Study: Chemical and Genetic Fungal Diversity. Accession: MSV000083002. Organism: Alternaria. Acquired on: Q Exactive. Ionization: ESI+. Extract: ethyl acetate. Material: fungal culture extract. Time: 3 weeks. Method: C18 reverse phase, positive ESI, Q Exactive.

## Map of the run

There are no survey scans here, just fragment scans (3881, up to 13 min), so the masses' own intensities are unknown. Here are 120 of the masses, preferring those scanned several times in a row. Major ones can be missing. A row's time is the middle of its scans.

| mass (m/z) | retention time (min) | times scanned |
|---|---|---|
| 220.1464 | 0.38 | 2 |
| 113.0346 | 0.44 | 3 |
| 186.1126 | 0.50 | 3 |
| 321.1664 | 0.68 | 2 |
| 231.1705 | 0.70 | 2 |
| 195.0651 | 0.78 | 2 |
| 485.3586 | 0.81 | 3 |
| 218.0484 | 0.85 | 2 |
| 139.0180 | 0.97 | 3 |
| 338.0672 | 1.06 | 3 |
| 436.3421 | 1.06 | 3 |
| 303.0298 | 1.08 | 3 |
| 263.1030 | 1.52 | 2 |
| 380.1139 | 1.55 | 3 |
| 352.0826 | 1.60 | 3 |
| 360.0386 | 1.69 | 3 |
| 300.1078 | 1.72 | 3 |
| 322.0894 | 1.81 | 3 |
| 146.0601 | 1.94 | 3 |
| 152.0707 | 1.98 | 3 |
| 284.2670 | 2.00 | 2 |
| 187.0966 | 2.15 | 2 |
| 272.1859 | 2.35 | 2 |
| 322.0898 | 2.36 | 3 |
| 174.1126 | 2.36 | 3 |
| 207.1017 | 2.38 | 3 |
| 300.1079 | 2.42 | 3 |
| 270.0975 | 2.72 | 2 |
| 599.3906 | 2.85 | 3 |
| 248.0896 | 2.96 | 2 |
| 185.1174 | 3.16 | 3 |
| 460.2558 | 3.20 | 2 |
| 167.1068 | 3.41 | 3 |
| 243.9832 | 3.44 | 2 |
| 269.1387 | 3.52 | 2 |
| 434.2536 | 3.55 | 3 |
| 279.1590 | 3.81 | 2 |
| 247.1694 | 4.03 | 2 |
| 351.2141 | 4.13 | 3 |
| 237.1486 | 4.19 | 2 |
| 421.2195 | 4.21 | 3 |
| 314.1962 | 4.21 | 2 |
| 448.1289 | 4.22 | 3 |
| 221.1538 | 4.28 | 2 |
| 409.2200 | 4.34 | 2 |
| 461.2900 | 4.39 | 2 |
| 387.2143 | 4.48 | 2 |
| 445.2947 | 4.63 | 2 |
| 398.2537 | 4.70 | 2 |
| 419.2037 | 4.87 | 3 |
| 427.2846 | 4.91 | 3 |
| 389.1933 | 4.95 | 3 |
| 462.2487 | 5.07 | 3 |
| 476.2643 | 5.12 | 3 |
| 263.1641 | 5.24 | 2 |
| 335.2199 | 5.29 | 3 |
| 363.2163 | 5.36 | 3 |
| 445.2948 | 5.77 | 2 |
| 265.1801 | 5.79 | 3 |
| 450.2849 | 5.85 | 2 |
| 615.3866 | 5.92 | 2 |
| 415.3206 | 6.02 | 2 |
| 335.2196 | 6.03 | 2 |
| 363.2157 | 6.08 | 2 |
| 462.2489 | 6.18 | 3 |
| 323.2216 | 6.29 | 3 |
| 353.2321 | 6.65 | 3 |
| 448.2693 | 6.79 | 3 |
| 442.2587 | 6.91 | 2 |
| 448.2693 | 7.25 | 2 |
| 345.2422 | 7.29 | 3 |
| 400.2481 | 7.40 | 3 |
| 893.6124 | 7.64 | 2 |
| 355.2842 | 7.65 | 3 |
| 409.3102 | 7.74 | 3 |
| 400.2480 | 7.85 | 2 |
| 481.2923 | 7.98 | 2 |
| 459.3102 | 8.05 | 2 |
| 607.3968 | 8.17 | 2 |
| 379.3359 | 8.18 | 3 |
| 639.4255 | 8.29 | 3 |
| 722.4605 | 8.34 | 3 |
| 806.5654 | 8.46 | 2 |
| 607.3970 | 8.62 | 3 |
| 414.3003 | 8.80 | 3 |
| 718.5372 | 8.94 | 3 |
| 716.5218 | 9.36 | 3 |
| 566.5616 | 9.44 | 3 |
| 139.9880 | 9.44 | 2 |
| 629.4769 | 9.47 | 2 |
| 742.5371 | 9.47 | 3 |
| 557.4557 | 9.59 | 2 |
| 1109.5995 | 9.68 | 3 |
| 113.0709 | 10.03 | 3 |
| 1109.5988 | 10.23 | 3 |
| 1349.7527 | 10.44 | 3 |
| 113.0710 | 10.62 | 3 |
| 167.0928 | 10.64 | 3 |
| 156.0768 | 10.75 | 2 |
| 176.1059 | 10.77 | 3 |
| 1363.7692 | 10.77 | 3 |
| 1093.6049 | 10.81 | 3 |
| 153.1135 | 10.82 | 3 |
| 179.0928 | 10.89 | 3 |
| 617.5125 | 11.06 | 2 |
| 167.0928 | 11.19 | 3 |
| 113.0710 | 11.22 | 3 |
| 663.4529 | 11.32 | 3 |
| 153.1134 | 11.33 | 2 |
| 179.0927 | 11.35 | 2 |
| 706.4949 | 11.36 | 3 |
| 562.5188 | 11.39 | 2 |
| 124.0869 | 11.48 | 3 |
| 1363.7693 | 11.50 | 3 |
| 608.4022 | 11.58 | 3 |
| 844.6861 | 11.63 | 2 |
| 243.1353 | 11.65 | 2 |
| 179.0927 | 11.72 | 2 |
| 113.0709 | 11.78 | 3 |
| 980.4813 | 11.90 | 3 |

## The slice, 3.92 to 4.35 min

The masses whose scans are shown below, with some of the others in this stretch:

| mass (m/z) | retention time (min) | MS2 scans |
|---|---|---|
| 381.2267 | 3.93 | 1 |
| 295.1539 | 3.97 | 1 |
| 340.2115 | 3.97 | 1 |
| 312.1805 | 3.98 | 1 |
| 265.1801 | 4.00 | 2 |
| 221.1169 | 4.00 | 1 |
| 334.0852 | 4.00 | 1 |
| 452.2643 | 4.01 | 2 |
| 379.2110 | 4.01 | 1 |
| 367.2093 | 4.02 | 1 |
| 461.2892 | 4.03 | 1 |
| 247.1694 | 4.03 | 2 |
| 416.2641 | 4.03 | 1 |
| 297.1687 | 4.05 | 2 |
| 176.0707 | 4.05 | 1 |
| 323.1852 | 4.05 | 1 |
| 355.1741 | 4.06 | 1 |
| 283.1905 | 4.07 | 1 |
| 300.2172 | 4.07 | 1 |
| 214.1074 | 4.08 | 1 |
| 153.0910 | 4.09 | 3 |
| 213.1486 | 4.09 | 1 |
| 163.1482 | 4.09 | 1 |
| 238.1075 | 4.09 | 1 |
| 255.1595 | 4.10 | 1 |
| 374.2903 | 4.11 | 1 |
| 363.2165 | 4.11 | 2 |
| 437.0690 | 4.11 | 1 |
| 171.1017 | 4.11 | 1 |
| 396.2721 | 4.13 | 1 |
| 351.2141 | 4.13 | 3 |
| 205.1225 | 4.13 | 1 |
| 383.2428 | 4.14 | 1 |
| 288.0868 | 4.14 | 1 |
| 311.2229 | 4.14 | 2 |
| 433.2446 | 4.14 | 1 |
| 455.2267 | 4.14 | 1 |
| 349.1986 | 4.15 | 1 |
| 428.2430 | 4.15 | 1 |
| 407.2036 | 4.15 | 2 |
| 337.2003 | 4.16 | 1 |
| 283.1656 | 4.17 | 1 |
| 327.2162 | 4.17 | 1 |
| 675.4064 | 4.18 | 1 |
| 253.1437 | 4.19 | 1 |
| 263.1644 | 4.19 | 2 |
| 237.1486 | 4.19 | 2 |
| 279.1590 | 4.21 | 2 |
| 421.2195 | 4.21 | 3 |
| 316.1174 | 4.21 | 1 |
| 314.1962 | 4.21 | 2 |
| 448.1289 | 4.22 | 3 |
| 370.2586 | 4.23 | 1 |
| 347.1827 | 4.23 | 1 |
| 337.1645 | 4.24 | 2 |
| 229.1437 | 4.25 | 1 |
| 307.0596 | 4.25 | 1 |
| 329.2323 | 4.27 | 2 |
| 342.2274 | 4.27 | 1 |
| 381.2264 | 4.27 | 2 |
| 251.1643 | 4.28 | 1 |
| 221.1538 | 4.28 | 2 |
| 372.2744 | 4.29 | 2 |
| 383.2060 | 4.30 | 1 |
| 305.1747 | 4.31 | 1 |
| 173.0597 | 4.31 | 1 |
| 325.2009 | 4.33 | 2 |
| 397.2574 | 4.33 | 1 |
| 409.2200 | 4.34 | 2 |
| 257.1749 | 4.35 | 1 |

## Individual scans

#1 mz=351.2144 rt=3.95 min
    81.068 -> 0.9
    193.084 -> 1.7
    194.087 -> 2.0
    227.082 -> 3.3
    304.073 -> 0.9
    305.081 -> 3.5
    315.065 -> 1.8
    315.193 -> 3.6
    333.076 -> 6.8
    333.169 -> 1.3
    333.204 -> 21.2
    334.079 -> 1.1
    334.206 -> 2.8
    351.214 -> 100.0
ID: Likely formula C18H32O5 ([M+Na]+, ion C18H32NaO5+). (p = 0.92).
Peak assignments:
m/z 193.084 C9H14NaO3+
m/z 333.204 C18H30NaO4+ (loss of H2O)
m/z 351.214 C18H32NaO5+ precursor

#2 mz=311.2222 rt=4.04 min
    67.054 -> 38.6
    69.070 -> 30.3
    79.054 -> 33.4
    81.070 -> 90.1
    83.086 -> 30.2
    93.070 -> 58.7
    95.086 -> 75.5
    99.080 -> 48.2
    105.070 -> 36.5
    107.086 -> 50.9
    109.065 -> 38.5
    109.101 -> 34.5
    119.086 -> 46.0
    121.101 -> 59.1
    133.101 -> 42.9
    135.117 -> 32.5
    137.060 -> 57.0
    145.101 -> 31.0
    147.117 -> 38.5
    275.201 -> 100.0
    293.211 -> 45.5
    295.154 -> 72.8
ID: The ion is C18H31O4+. (p = 1.00).
Peak assignments:
m/z 67.054 C5H7+
m/z 69.070 C5H9+
m/z 79.054 C6H7+
m/z 81.070 C6H9+
m/z 83.086 C6H11+
m/z 93.070 C7H9+
m/z 95.086 C7H11+
m/z 99.080 C6H11O+
m/z 105.070 C8H9+
m/z 107.086 C8H11+
m/z 109.065 C7H9O+
m/z 109.101 C8H13+
m/z 119.086 C9H11+
m/z 135.117 C10H15+
m/z 137.060 C8H9O2+
m/z 145.101 C11H13+
m/z 147.117 C11H15+
m/z 275.201 C18H27O2+ (loss of 2 H2O)
m/z 293.211 C18H29O3+ (loss of H2O)

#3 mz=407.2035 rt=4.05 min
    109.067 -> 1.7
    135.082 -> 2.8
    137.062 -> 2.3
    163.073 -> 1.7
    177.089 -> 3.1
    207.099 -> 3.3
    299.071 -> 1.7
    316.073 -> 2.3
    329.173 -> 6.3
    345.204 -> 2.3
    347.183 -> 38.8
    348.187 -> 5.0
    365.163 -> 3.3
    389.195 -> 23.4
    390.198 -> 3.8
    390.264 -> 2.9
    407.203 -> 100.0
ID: The ion is C20H32NaO7+. (p = 0.96).
Peak assignments:
m/z 163.073 C8H12NaO2+
m/z 177.089 C9H14NaO2+
m/z 207.099 C10H16NaO3+
m/z 329.173 C18H26NaO4+ (loss of C2H6O3)
m/z 345.204 C19H30NaO4+ (loss of CH2O3)
m/z 347.183 C18H28NaO5+ (loss of C2H4O2)
m/z 389.195 C20H30NaO6+ (loss of H2O)
m/z 407.203 C20H32NaO7+ precursor

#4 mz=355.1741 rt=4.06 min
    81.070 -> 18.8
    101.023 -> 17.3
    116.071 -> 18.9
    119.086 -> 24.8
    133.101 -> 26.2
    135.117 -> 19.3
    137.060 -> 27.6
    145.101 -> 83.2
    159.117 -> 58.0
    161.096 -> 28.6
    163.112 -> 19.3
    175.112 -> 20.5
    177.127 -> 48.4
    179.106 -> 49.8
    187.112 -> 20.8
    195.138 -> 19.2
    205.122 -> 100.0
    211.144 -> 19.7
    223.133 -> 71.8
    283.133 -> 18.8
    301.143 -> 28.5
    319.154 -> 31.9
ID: Likely formula C18H26O7 ([M+H]+, ion C18H27O7+). (p = 0.84).
Peak assignments:
m/z 81.070 C6H9+
m/z 101.023 C4H5O3+
m/z 119.086 C9H11+
m/z 135.117 C10H15+
m/z 137.060 C8H9O2+
m/z 145.101 C11H13+
m/z 159.117 C12H15+
m/z 161.096 C11H13O+
m/z 163.112 C11H15O+
m/z 175.112 C12H15O+
m/z 177.127 C12H17O+
m/z 179.106 C11H15O2+
m/z 187.112 C13H15O+
m/z 195.138 C12H19O2+
m/z 205.122 C13H17O2+
m/z 223.133 C13H19O3+
m/z 283.133 C18H19O3+
m/z 301.143 C18H21O4+ (loss of 3 H2O)
m/z 319.154 C18H23O5+ (loss of 2 H2O)

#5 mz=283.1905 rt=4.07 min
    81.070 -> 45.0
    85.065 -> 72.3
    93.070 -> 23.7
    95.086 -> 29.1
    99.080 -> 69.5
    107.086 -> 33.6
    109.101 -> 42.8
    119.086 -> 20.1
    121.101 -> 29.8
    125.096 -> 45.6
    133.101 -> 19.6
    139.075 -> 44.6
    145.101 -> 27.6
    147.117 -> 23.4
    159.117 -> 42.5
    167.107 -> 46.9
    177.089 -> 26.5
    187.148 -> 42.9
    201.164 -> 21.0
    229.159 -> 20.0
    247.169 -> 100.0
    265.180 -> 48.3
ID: The ion is C16H27O4+. (p = 0.99).
Peak assignments:
m/z 81.070 C6H9+
m/z 85.065 C5H9O+
m/z 93.070 C7H9+
m/z 95.086 C7H11+
m/z 99.080 C6H11O+
m/z 107.086 C8H11+
m/z 109.101 C8H13+
m/z 119.086 C9H11+
m/z 125.096 C8H13O+
m/z 139.075 C8H11O2+
m/z 145.101 C11H13+
m/z 147.117 C11H15+
m/z 167.107 C10H15O2+
m/z 187.148 C14H19+
m/z 201.164 C15H21+
m/z 229.159 C16H21O+ (loss of 3 H2O)
m/z 247.169 C16H23O2+ (loss of 2 H2O)
m/z 265.180 C16H25O3+ (loss of H2O)

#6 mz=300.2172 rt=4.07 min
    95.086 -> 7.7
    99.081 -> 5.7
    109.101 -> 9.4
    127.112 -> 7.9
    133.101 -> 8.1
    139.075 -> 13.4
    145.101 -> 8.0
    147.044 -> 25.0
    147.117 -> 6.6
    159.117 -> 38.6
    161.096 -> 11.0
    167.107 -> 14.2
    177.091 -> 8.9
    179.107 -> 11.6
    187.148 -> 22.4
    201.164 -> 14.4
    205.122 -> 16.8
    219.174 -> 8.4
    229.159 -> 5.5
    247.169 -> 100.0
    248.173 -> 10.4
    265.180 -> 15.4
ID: Likely formula C16H26O4 ([M+NH4]+, ion C16H30NO4+). (p = 0.99).
Candidates for C16H26O4 [M+NH4]+, with the chance of each:
CC12CCC3C(C)(C)C(O)CC(O)C3(C)C1CC(=O)O2 (0.11)
CC12CC(O)C3C(C)(C)C(O)CCC3(C)C1CC(=O)O2 (0.06)
other (0.83)
Peak assignments:
m/z 95.086 C7H11+
m/z 99.081 C6H11O+
m/z 109.101 C8H13+
m/z 127.112 C8H15O+
m/z 139.075 C8H11O2+
m/z 145.101 C11H13+
m/z 147.044 C9H7O2+
m/z 147.117 C11H15+
m/z 159.117 C12H15+
m/z 161.096 C11H13O+
m/z 167.107 C10H15O2+
m/z 187.148 C14H19+
m/z 201.164 C15H21+
m/z 205.122 C13H17O2+
m/z 219.174 C15H23O+
m/z 229.159 C16H21O+
m/z 247.169 C16H23O2+ (loss of 2 H2O + NH3)
m/z 265.180 C16H25O3+ (loss of H2O + NH3)

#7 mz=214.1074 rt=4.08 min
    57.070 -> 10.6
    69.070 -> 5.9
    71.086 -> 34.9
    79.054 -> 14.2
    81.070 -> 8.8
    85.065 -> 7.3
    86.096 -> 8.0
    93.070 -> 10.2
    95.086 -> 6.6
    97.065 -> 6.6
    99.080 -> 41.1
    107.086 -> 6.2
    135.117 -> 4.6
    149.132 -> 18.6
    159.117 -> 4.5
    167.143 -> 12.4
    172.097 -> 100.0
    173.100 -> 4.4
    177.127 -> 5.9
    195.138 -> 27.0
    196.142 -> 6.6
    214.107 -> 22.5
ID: Likely formula C10H15NO4 ([M+H]+, ion C10H16NO4+). (p = 0.96).
Peak assignments:
m/z 57.070 C4H9+
m/z 69.070 C5H9+
m/z 71.086 C5H11+
m/z 79.054 C6H7+
m/z 81.070 C6H9+
m/z 85.065 C5H9O+
m/z 86.096 C5H12N+
m/z 93.070 C7H9+
m/z 95.086 C7H11+
m/z 97.065 C6H9O+
m/z 99.080 C6H11O+
m/z 107.086 C8H11+
m/z 172.097 C8H14NO3+ (loss of C2H2O)
m/z 214.107 C10H16NO4+ precursor

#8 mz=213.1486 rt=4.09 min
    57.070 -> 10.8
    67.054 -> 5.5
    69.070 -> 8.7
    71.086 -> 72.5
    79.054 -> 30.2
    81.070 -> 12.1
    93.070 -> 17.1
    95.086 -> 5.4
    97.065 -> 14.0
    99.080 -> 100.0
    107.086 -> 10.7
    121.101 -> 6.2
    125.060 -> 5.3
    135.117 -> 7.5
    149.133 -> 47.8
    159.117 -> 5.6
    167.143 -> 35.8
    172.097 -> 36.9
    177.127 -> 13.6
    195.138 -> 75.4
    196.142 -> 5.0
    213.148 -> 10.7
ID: Likely formula C12H20O3 ([M+H]+, ion C12H21O3+). (p = 0.79).
Peak assignments:
m/z 57.070 C4H9+
m/z 67.054 C5H7+
m/z 69.070 C5H9+
m/z 71.086 C5H11+
m/z 79.054 C6H7+
m/z 81.070 C6H9+
m/z 93.070 C7H9+
m/z 95.086 C7H11+
m/z 97.065 C6H9O+
m/z 99.080 C6H11O+
m/z 107.086 C8H11+
m/z 125.060 C7H9O2+ (loss of C5H12O)
m/z 135.117 C10H15+ (loss of C2H6O3)
m/z 149.133 C11H17+ (loss of CH2O2 + H2O)
m/z 159.117 C12H15+ (loss of 3 H2O)
m/z 167.143 C11H19O+ (loss of CH2O2)
m/z 177.127 C12H17O+ (loss of 2 H2O)
m/z 195.138 C12H19O2+ (loss of H2O)
m/z 213.148 C12H21O3+ precursor

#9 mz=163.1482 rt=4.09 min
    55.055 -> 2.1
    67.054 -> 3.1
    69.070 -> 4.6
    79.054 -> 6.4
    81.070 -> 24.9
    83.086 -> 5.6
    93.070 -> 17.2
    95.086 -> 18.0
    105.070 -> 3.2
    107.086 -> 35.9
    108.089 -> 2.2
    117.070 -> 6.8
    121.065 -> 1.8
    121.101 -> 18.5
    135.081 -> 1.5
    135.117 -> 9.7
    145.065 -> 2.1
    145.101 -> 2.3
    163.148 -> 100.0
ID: The ion is C12H19+. (p = 1.00).
Peak assignments:
m/z 55.055 C4H7+
m/z 67.054 C5H7+ (loss of C7H12)
m/z 69.070 C5H9+ (loss of C7H10)
m/z 79.054 C6H7+ (loss of C6H12)
m/z 81.070 C6H9+ (loss of C6H10)
m/z 83.086 C6H11+ (loss of C6H8)
m/z 93.070 C7H9+ (loss of C5H10)
m/z 95.086 C7H11+ (loss of C5H8)
m/z 105.070 C8H9+ (loss of C4H10)
m/z 107.086 C8H11+ (loss of C4H8)
m/z 135.117 C10H15+ (loss of C2H4)
m/z 163.148 C12H19+ precursor

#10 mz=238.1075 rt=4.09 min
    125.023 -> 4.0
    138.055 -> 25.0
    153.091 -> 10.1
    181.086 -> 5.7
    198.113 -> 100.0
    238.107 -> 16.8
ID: Likely formula C12H16NO4 ([M]+, ion C12H16NO4+). (p = 0.75).
Candidates for C12H16NO4 [M]+, with the chance of each:
COC(=O)c1ccc[n+](CCCCC(=O)O)c1 (in silico) (0.12)
other (0.88)
Peak assignments:
m/z 125.023 C6H5O3+
m/z 138.055 C7H8NO2+
m/z 153.091 C9H13O2+ (loss of C3H3NO2)
m/z 181.086 C10H13O3+ (loss of C2H3NO)
m/z 238.107 C12H16NO4+ precursor

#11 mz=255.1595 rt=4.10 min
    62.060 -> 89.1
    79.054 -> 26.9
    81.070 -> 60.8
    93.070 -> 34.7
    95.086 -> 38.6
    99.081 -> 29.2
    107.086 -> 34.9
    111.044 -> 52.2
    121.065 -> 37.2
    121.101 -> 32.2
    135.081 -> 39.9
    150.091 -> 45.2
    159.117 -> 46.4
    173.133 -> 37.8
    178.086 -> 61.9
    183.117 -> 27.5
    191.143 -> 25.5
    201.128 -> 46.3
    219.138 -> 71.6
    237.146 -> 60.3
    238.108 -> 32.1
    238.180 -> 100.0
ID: The ion is C14H23O4+. (p = 0.95).
Peak assignments:
m/z 79.054 C6H7+
m/z 81.070 C6H9+
m/z 93.070 C7H9+
m/z 95.086 C7H11+
m/z 99.081 C6H11O+
m/z 107.086 C8H11+
m/z 111.044 C6H7O2+
m/z 121.065 C8H9O+
m/z 135.081 C9H11O+
m/z 159.117 C12H15+
m/z 173.133 C13H17+
m/z 183.117 C14H15+
m/z 191.143 C13H19O+ (loss of CH2O2 + H2O)
m/z 201.128 C14H17O+ (loss of 3 H2O)
m/z 219.138 C14H19O2+ (loss of 2 H2O)

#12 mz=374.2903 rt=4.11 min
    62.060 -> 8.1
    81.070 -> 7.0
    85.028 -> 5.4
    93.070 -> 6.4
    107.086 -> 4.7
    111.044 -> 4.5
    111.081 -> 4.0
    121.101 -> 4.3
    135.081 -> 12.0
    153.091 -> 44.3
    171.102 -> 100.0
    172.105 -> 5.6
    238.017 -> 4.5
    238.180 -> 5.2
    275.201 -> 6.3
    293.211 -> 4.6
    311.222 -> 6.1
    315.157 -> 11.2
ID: Best ion formula, uncertain: C20H40NO5+. (p = 0.60).
Peak assignments:
m/z 62.060 C2H8NO+
m/z 81.070 C6H9+
m/z 85.028 C4H5O2+
m/z 93.070 C7H9+
m/z 107.086 C8H11+
m/z 111.044 C6H7O2+
m/z 111.081 C7H11O+
m/z 135.081 C9H11O+
m/z 153.091 C9H13O2+
m/z 171.102 C9H15O3+
m/z 275.201 C18H27O2+
m/z 293.211 C18H29O3+
m/z 311.222 C18H31O4+

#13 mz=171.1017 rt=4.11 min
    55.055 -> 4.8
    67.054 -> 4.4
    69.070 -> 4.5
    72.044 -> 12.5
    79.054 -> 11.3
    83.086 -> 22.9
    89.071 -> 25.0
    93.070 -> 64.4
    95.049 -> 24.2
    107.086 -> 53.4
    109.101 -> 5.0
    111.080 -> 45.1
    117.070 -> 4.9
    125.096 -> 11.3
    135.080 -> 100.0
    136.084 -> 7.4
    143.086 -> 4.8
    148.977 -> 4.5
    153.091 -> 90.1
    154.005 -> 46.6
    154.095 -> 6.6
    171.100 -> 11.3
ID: Likely formula C9H14O3 ([M+H]+, ion C9H15O3+). (p = 0.95).
Candidates for C9H14O3 [M+H]+, with the chance of each:
5-(4-oxopentyl)oxolan-2-one, CC(=O)CCCC1CCC(=O)O1 (0.07)
6-(3-oxobutyl)oxan-2-one, CC(=O)CCC1CCCC(=O)O1 (0.07)
other (0.86)
Peak assignments:
m/z 55.055 C4H7+
m/z 67.054 C5H7+
m/z 69.070 C5H9+
m/z 79.054 C6H7+ (loss of C3H8O3)
m/z 83.086 C6H11+ (loss of C3H4O3)
m/z 93.070 C7H9+ (loss of C2H6O3)
m/z 95.049 C6H7O+ (loss of C3H8O2)
m/z 107.086 C8H11+ (loss of CH2O2 + H2O)
m/z 109.101 C8H13+ (loss of CH2O3)
m/z 111.080 C7H11O+ (loss of C2H4O2)
m/z 117.070 C9H9+ (loss of 3 H2O)
m/z 125.096 C8H13O+ (loss of CH2O2)
m/z 135.080 C9H11O+ (loss of 2 H2O)
m/z 153.091 C9H13O2+ (loss of H2O)
m/z 171.100 C9H15O3+ precursor

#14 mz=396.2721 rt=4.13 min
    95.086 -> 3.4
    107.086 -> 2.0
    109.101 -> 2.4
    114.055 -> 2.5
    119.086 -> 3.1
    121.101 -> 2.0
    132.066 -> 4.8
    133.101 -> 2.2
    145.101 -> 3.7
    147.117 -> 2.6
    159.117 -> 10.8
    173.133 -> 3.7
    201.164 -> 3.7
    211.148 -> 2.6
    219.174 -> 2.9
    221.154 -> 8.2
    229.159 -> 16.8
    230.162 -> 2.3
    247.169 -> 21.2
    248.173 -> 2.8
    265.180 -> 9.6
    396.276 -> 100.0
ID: Best ion formula, uncertain: C22H38NO5+. (p = 0.70).
Peak assignments:
m/z 95.086 C7H11+
m/z 107.086 C8H11+
m/z 109.101 C8H13+
m/z 114.055 C5H8NO2+
m/z 119.086 C9H11+
m/z 132.066 C5H10NO3+
m/z 145.101 C11H13+
m/z 147.117 C11H15+
m/z 159.117 C12H15+
m/z 173.133 C13H17+
m/z 201.164 C15H21+
m/z 211.148 C16H19+
m/z 219.174 C15H23O+
m/z 221.154 C14H21O2+
m/z 247.169 C16H23O2+
m/z 265.180 C16H25O3+
m/z 396.276 C22H38NO5+ precursor

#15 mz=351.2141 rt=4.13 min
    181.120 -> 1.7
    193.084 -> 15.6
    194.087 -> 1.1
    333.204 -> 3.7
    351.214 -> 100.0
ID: The ion is C18H32NaO5+. (p = 0.92).
Peak assignments:
m/z 181.120 C9H18NaO2+
m/z 193.084 C9H14NaO3+
m/z 333.204 C18H30NaO4+ (loss of H2O)
m/z 351.214 C18H32NaO5+ precursor

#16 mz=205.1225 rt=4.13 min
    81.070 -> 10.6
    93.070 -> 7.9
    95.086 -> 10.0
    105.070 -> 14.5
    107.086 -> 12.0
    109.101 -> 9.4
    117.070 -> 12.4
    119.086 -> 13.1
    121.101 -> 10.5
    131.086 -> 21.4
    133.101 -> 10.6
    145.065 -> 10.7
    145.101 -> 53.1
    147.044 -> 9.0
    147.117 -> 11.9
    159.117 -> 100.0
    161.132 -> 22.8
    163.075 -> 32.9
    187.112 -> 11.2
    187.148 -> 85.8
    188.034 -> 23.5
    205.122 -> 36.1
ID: The ion is C13H17O2+. (p = 1.00).
Peak assignments:
m/z 81.070 C6H9+
m/z 93.070 C7H9+
m/z 95.086 C7H11+
m/z 105.070 C8H9+
m/z 107.086 C8H11+ (loss of C5H6O2)
m/z 109.101 C8H13+ (loss of C5H4O2)
m/z 117.070 C9H9+ (loss of C4H8O2)
m/z 119.086 C9H11+ (loss of C4H6O2)
m/z 131.086 C10H11+ (loss of C3H6O2)
m/z 145.065 C10H9O+ (loss of C3H8O)
m/z 145.101 C11H13+ (loss of C2H4O2)
m/z 147.044 C9H7O2+ (loss of C4H10)
m/z 147.117 C11H15+ (loss of C2H2O2)
m/z 159.117 C12H15+ (loss of CH2O2)
m/z 161.132 C12H17+ (loss of CO2)
m/z 163.075 C10H11O2+ (loss of C3H6)
m/z 187.112 C13H15O+ (loss of H2O)
m/z 205.122 C13H17O2+ precursor

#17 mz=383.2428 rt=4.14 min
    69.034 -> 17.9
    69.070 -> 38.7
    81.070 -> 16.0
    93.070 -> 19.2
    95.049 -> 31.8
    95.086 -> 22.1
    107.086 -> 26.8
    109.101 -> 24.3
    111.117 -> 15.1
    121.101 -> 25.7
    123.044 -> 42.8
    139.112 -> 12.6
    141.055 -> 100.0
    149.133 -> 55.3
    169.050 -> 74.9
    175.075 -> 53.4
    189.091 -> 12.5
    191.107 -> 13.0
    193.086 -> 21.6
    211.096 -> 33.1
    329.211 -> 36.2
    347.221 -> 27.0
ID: Likely formula C21H34O6 ([M+H]+, ion C21H35O6+). (p = 0.98).
Peak assignments:
m/z 69.034 C4H5O+
m/z 69.070 C5H9+
m/z 81.070 C6H9+
m/z 93.070 C7H9+
m/z 95.049 C6H7O+
m/z 95.086 C7H11+
m/z 107.086 C8H11+
m/z 109.101 C8H13+
m/z 111.117 C8H15+
m/z 123.044 C7H7O2+
m/z 139.112 C9H15O+
m/z 141.055 C7H9O3+
m/z 149.133 C11H17+
m/z 169.050 C8H9O4+
m/z 175.075 C11H11O2+
m/z 189.091 C12H13O2+
m/z 191.107 C12H15O2+
m/z 193.086 C11H13O3+
m/z 211.096 C11H15O4+
m/z 329.211 C21H29O3+ (loss of 3 H2O)
m/z 347.221 C21H31O4+ (loss of 2 H2O)

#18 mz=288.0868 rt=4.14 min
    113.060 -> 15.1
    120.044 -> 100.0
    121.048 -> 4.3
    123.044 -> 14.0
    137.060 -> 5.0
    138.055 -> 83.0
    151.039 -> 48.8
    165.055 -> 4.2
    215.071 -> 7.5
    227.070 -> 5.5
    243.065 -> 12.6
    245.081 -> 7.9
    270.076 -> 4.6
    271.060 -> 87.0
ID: The ion is C15H14NO5+. (p = 0.99).
Peak assignments:
m/z 113.060 C6H9O2+
m/z 120.044 C7H6NO+
m/z 123.044 C7H7O2+
m/z 137.060 C8H9O2+
m/z 138.055 C7H8NO2+
m/z 151.039 C8H7O3+
m/z 165.055 C9H9O3+
m/z 215.071 C13H11O3+ (loss of C2H3NO2)
m/z 227.070 C14H11O3+ (loss of CH3NO2)
m/z 243.065 C14H11O4+ (loss of CH3NO)
m/z 245.081 C14H13O4+ (loss of HNCO)
m/z 270.076 C15H12NO4+ (loss of H2O)
m/z 271.060 C15H11O5+ (loss of NH3)

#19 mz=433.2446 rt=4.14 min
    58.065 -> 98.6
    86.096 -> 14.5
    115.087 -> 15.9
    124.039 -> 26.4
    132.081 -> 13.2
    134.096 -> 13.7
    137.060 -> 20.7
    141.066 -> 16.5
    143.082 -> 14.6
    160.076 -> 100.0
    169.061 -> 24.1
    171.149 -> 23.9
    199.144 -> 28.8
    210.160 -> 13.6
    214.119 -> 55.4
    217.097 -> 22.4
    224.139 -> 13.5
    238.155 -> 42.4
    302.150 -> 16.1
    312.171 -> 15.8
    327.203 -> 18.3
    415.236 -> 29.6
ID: Tentatively CC(C)CC1NC(=O)C(C)N(C)C(=O)CNC(=O)C(C(O)c2ccccc2)N(C)C1=O or a related isomer (C22H32N4O5, [M+H]+). (p = 0.64).
Peak assignments:
m/z 58.065 C3H8N+
m/z 86.096 C5H12N+
m/z 115.087 C5H11N2O+
m/z 124.039 C6H6NO2+
m/z 132.081 C9H10N+
m/z 134.096 C9H12N+
m/z 137.060 C8H9O2+
m/z 141.066 C6H9N2O2+
m/z 143.082 C6H11N2O2+
m/z 160.076 C10H10NO+
m/z 169.061 C7H9N2O3+
m/z 171.149 C9H19N2O+
m/z 199.144 C10H19N2O2+
m/z 210.160 C11H20N3O+
m/z 214.119 C9H16N3O3+
m/z 217.097 C12H13N2O2+
m/z 224.139 C11H18N3O2+
m/z 238.155 C12H20N3O2+
m/z 302.150 C16H20N3O3+
m/z 312.171 C18H22N3O2+
m/z 327.203 C15H27N4O4+
m/z 415.236 C22H31N4O4+ (loss of H2O)

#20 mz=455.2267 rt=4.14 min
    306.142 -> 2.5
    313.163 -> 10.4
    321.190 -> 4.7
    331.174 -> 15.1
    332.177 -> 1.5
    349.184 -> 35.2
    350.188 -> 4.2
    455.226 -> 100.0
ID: Appears at about the same time as scan 19, and together they fit one molecule, C22H32N4O5, as [M+H]+ there and [M+Na]+ here. Tentatively CC(C)CC1NC(=O)C(C)N(C)C(=O)CNC(=O)C(C(O)c2ccccc2)N(C)C1=O or a related isomer (C22H32N4O5, [M+Na]+). (p = 0.52).
Peak assignments:
m/z 306.142 C13H21N3NaO4+
m/z 313.163 C15H22N4NaO2+
m/z 321.190 C14H26N4NaO3+
m/z 331.174 C15H24N4NaO3+
m/z 349.184 C15H26N4NaO4+
m/z 455.226 C22H32N4NaO5+ precursor

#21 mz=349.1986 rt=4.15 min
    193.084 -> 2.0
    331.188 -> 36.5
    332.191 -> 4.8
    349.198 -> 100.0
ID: Likely formula C18H30O5 ([M+Na]+, ion C18H30NaO5+). (p = 0.99).
Candidates for C18H30O5 [M+Na]+, with the chance of each:
2,3-Dinor-PGE1, CCCCCC(O)C=CC1C(O)CC(=O)C1CCCCC(=O)O (0.07)
16-D1c-PhytoP, CCC(O)C=CC1C(=O)CC(O)C1CCCCCCCC(=O)O (0.07)
other (0.86)
Peak assignments:
m/z 193.084 C9H14NaO3+
m/z 331.188 C18H28NaO4+ (loss of H2O)
m/z 349.198 C18H30NaO5+ precursor

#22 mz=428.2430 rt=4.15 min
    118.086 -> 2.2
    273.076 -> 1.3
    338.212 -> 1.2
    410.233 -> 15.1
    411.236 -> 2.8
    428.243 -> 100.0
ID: The ion is C25H34NO5+. (p = 0.92).
Candidates for C25H33NO5 [M+H]+, with the chance of each:
Nitrobisabosqual A, CC(C)=CCCC1(C)Oc2cc3c(c4c2C2C(O4)C(C)(O)CCC21)CN(CCO)C3=O (0.05)
Cytochalasin Z11, C=C1C(C)C2C(Cc3ccccc3)NC(=O)C2(O)C(C=CCC(C)C(=O)C(C)O)C1O (0.04)
COc1ccc(C(O)CN2CCC3(CC2)CC(O)c2cc(C)c(C)cc2O3)cc1OC (0.03)
CC1C=CC2C(C)(C)C(O)CCC2(C)C12Cc1c(O)cc3c(c1O2)CN(CCO)C3=O (in silico) (0.03)
other (0.85)
Peak assignments:
m/z 118.086 C5H12NO2+
m/z 273.076 C15H13O5+
m/z 338.212 C22H28NO2+ (loss of C3H6O3)
m/z 410.233 C25H32NO4+ (loss of H2O)
m/z 428.243 C25H34NO5+ precursor

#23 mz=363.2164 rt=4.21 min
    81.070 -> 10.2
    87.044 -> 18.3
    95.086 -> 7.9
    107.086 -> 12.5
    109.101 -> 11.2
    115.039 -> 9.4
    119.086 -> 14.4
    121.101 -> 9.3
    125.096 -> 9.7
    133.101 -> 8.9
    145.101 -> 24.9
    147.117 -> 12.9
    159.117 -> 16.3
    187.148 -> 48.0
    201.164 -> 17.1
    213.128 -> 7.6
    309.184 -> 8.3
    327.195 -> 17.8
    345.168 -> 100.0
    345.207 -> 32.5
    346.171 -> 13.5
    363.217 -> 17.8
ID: Likely formula C21H30O5 ([M+H]+, ion C21H31O5+). (p = 0.81).
Peak assignments:
m/z 81.070 C6H9+
m/z 87.044 C4H7O2+
m/z 95.086 C7H11+
m/z 107.086 C8H11+
m/z 109.101 C8H13+
m/z 115.039 C5H7O3+
m/z 119.086 C9H11+
m/z 125.096 C8H13O+
m/z 145.101 C11H13+
m/z 147.117 C11H15+
m/z 159.117 C12H15+
m/z 187.148 C14H19+
m/z 201.164 C15H21+
m/z 213.128 C15H17O+
m/z 327.195 C21H27O3+ (loss of 2 H2O)
m/z 345.207 C21H29O4+ (loss of H2O)
m/z 363.217 C21H31O5+ precursor

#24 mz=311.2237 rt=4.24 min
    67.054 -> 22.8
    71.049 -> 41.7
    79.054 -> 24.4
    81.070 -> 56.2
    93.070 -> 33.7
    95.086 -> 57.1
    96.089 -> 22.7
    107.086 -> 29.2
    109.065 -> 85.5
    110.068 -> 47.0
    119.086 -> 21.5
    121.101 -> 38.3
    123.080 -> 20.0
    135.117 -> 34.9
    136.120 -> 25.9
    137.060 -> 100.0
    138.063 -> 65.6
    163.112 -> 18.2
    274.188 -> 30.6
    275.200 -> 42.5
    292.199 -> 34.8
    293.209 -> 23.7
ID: Best ion formula, uncertain: C18H31O4+. (p = 0.72).
Peak assignments:
m/z 67.054 C5H7+
m/z 71.049 C4H7O+
m/z 79.054 C6H7+
m/z 81.070 C6H9+
m/z 93.070 C7H9+
m/z 95.086 C7H11+
m/z 107.086 C8H11+
m/z 109.065 C7H9O+
m/z 119.086 C9H11+
m/z 123.080 C8H11O+
m/z 135.117 C10H15+
m/z 137.060 C8H9O2+
m/z 163.112 C11H15O+
m/z 275.200 C18H27O2+ (loss of 2 H2O)

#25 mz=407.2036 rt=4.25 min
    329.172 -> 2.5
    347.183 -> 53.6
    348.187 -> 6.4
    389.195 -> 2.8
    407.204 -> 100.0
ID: Likely formula C20H32O7 ([M+Na]+, ion C20H32NaO7+). (p = 0.95).
Candidates for C20H32O7 [M+Na]+, with the chance of each:
CC(=O)OCC=CCCC(O)C1CCC(C(O)CCC=CCOC(C)=O)O1 (0.11)
CC(=O)OCCCCCCCCCCCC(OC(C)=O)C1=CC(=O)OC1O (0.06)
other (0.83)
Peak assignments:
m/z 329.172 C18H26NaO4+ (loss of C2H6O3)
m/z 347.183 C18H28NaO5+ (loss of C2H4O2)
m/z 389.195 C20H30NaO6+ (loss of H2O)
m/z 407.204 C20H32NaO7+ precursor

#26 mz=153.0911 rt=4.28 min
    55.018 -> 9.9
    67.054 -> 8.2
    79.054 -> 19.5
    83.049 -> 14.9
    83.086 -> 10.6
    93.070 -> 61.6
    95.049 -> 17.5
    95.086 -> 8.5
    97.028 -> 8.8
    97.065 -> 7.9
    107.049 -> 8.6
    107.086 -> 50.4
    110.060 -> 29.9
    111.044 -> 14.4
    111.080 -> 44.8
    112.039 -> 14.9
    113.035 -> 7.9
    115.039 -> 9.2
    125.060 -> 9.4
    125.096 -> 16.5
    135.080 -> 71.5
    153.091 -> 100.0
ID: The ion is C9H13O2+. (p = 1.00).
Peak assignments:
m/z 55.018 C3H3O+ (loss of C6H10O)
m/z 67.054 C5H7+ (loss of C4H6O2)
m/z 79.054 C6H7+ (loss of C3H6O2)
m/z 83.049 C5H7O+ (loss of C4H6O)
m/z 83.086 C6H11+ (loss of C3H2O2)
m/z 93.070 C7H9+ (loss of C2H4O2)
m/z 95.049 C6H7O+ (loss of C3H6O)
m/z 95.086 C7H11+ (loss of C2H2O2)
m/z 97.028 C5H5O2+ (loss of C4H8)
m/z 97.065 C6H9O+ (loss of C3H4O)
m/z 107.049 C7H7O+ (loss of C2H6O)
m/z 107.086 C8H11+ (loss of CH2O2)
m/z 111.044 C6H7O2+ (loss of C3H6)
m/z 111.080 C7H11O+ (loss of C2H2O)
m/z 125.060 C7H9O2+ (loss of C2H4)
m/z 125.096 C8H13O+ (loss of CO)
m/z 135.080 C9H11O+ (loss of H2O)
m/z 153.091 C9H13O2+ precursor

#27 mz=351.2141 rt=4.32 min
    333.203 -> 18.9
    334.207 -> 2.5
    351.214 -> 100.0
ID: Best ion formula, uncertain: C18H32NaO5+. (p = 0.83).
Candidates for C18H32O5 [M+Na]+, with the chance of each:
16-epi-16-F1t-PhytoP, CCC(O)C=CC1C(O)CC(O)C1CCCCCCCC(=O)O (0.08)
Gliomasolide E, CCCCCC1CCCC(O)CC(O)CC(O)CC=CC(=O)O1 (0.03)
other (0.89)
Peak assignments:
m/z 333.203 C18H30NaO4+ (loss of H2O)
m/z 351.214 C18H32NaO5+ precursor

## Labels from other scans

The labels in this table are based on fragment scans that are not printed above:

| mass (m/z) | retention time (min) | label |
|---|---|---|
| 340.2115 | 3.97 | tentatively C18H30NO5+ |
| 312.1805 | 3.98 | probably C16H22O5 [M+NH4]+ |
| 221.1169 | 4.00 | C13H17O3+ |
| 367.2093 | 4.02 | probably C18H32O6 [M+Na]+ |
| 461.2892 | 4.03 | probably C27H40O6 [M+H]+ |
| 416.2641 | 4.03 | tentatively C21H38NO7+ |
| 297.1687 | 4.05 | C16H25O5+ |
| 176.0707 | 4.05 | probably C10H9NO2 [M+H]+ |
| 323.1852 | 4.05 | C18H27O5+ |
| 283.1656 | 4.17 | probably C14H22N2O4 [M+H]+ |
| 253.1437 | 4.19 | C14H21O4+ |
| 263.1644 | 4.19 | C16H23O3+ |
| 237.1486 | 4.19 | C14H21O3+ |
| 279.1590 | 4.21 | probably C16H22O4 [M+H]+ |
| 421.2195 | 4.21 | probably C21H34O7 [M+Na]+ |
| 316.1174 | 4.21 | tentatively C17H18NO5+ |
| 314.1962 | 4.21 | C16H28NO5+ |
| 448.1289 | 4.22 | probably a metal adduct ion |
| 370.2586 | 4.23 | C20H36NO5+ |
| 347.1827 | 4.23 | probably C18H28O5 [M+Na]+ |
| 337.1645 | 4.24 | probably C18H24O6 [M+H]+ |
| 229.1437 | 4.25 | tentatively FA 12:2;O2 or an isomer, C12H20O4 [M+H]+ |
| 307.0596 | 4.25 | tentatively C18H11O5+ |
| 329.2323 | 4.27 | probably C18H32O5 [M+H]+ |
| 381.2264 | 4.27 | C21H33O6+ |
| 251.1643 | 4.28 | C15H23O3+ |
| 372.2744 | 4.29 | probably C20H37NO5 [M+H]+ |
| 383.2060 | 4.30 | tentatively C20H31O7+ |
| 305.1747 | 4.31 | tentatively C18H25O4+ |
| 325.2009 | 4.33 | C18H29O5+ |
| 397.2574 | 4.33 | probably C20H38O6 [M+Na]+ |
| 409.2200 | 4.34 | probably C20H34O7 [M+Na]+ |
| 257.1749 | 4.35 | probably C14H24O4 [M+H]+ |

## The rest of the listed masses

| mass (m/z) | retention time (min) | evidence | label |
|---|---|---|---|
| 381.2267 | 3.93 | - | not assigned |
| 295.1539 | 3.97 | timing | probably [M+H]+ of the molecule that gives 312.1805 (C16H22O5) |
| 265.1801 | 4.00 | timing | probably [M+H-H2O]+ of the molecule that gives 300.2172 (C16H26O4) |
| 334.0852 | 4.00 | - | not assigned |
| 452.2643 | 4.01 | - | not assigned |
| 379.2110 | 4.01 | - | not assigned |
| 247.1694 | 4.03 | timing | probably [M+H-2H2O]+ of the molecule that gives 300.2172 (C16H26O4) |
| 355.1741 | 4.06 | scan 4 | probably C18H26O7 [M+H]+ |
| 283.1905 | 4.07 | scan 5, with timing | probably [M+H]+ of the molecule that gives 300.2172 (C16H26O4) |
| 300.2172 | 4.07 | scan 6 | probably C16H26O4 [M+NH4]+ |
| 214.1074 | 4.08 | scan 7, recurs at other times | probably C10H15NO4 [M+H]+ (perhaps background, or a peak's tail) |
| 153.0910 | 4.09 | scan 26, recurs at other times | C9H13O2+ (perhaps background, or a peak's tail) |
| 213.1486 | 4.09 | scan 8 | probably C12H20O3 [M+H]+ |
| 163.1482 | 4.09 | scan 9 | C12H19+ |
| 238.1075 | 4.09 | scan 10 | probably C12H16NO4 [M]+ |
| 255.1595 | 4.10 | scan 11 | C14H23O4+ |
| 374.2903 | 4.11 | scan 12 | tentatively C20H40NO5+ |
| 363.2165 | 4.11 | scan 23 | probably C21H30O5 [M+H]+ |
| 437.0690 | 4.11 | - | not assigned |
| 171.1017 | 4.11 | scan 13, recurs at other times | probably C9H14O3 [M+H]+ (perhaps background, or a peak's tail) |
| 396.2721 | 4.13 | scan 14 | tentatively C22H38NO5+ |
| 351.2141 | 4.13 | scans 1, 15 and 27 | probably C18H32O5 [M+Na]+ |
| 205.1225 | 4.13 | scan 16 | C13H17O2+ |
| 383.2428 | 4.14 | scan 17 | probably C21H34O6 [M+H]+ |
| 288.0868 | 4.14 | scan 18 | C15H14NO5+ |
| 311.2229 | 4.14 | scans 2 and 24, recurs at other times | C18H31O4+ (perhaps background, or a peak's tail) |
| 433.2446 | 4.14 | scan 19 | tentatively CC(C)CC1NC(=O)C(C)N(C)C(=O)CNC(=O)C(C(O)c2ccccc2)N(C)C1=O or an isomer, C22H32N4O5 [M+H]+ |
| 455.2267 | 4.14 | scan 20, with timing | probably [M+Na]+ of the molecule that gives 433.2446 (C22H32N4O5) |
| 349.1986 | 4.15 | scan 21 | probably C18H30O5 [M+Na]+ |
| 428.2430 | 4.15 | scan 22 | C25H34NO5+ |
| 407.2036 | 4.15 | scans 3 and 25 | probably C20H32O7 [M+Na]+ |
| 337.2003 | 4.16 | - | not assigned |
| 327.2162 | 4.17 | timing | probably [M+H]+ of the molecule that gives 349.1986 (C18H30O5) |
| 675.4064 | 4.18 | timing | probably [2M+Na]+ of the molecule that gives 349.1986 (C18H30O5) |
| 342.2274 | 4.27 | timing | probably [M+NH4]+ of the molecule that gives 347.1827 (C18H28O5) |
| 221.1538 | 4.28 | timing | probably [M+H-2H2O]+ of the molecule that gives 257.1749 (C14H24O4) |
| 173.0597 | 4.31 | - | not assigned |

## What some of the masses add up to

- At 3.98 min, 2 masses probably come from one molecule, C16H22O5: 312.1805 [M+NH4]+ and 295.1539 [M+H]+.
- At 4.07 min, 4 masses probably come from one molecule, C16H26O4: 300.2172 [M+NH4]+, 283.1905 [M+H]+, 265.1801 [M+H-H2O]+ and 247.1694 [M+H-2H2O]+.
- At 4.14 min, 2 masses probably come from one molecule, tentatively CC(C)CC1NC(=O)C(C)N(C)C(=O)CNC(=O)C(C(O)c2ccccc2)N(C)C1=O or an isomer (C22H32N4O5): 433.2446 [M+H]+ and 455.2267 [M+Na]+.
- At 4.15 min, 3 masses probably come from one molecule, C18H30O5: 349.1986 [M+Na]+, 327.2162 [M+H]+ and 675.4064 [2M+Na]+.
- At 4.23 min, 2 masses probably come from one molecule, C18H28O5: 347.1827 [M+Na]+ and 342.2274 [M+NH4]+.
- At 4.35 min, 2 masses probably come from one molecule, C14H24O4: 257.1749 [M+H]+ and 221.1538 [M+H-2H2O]+.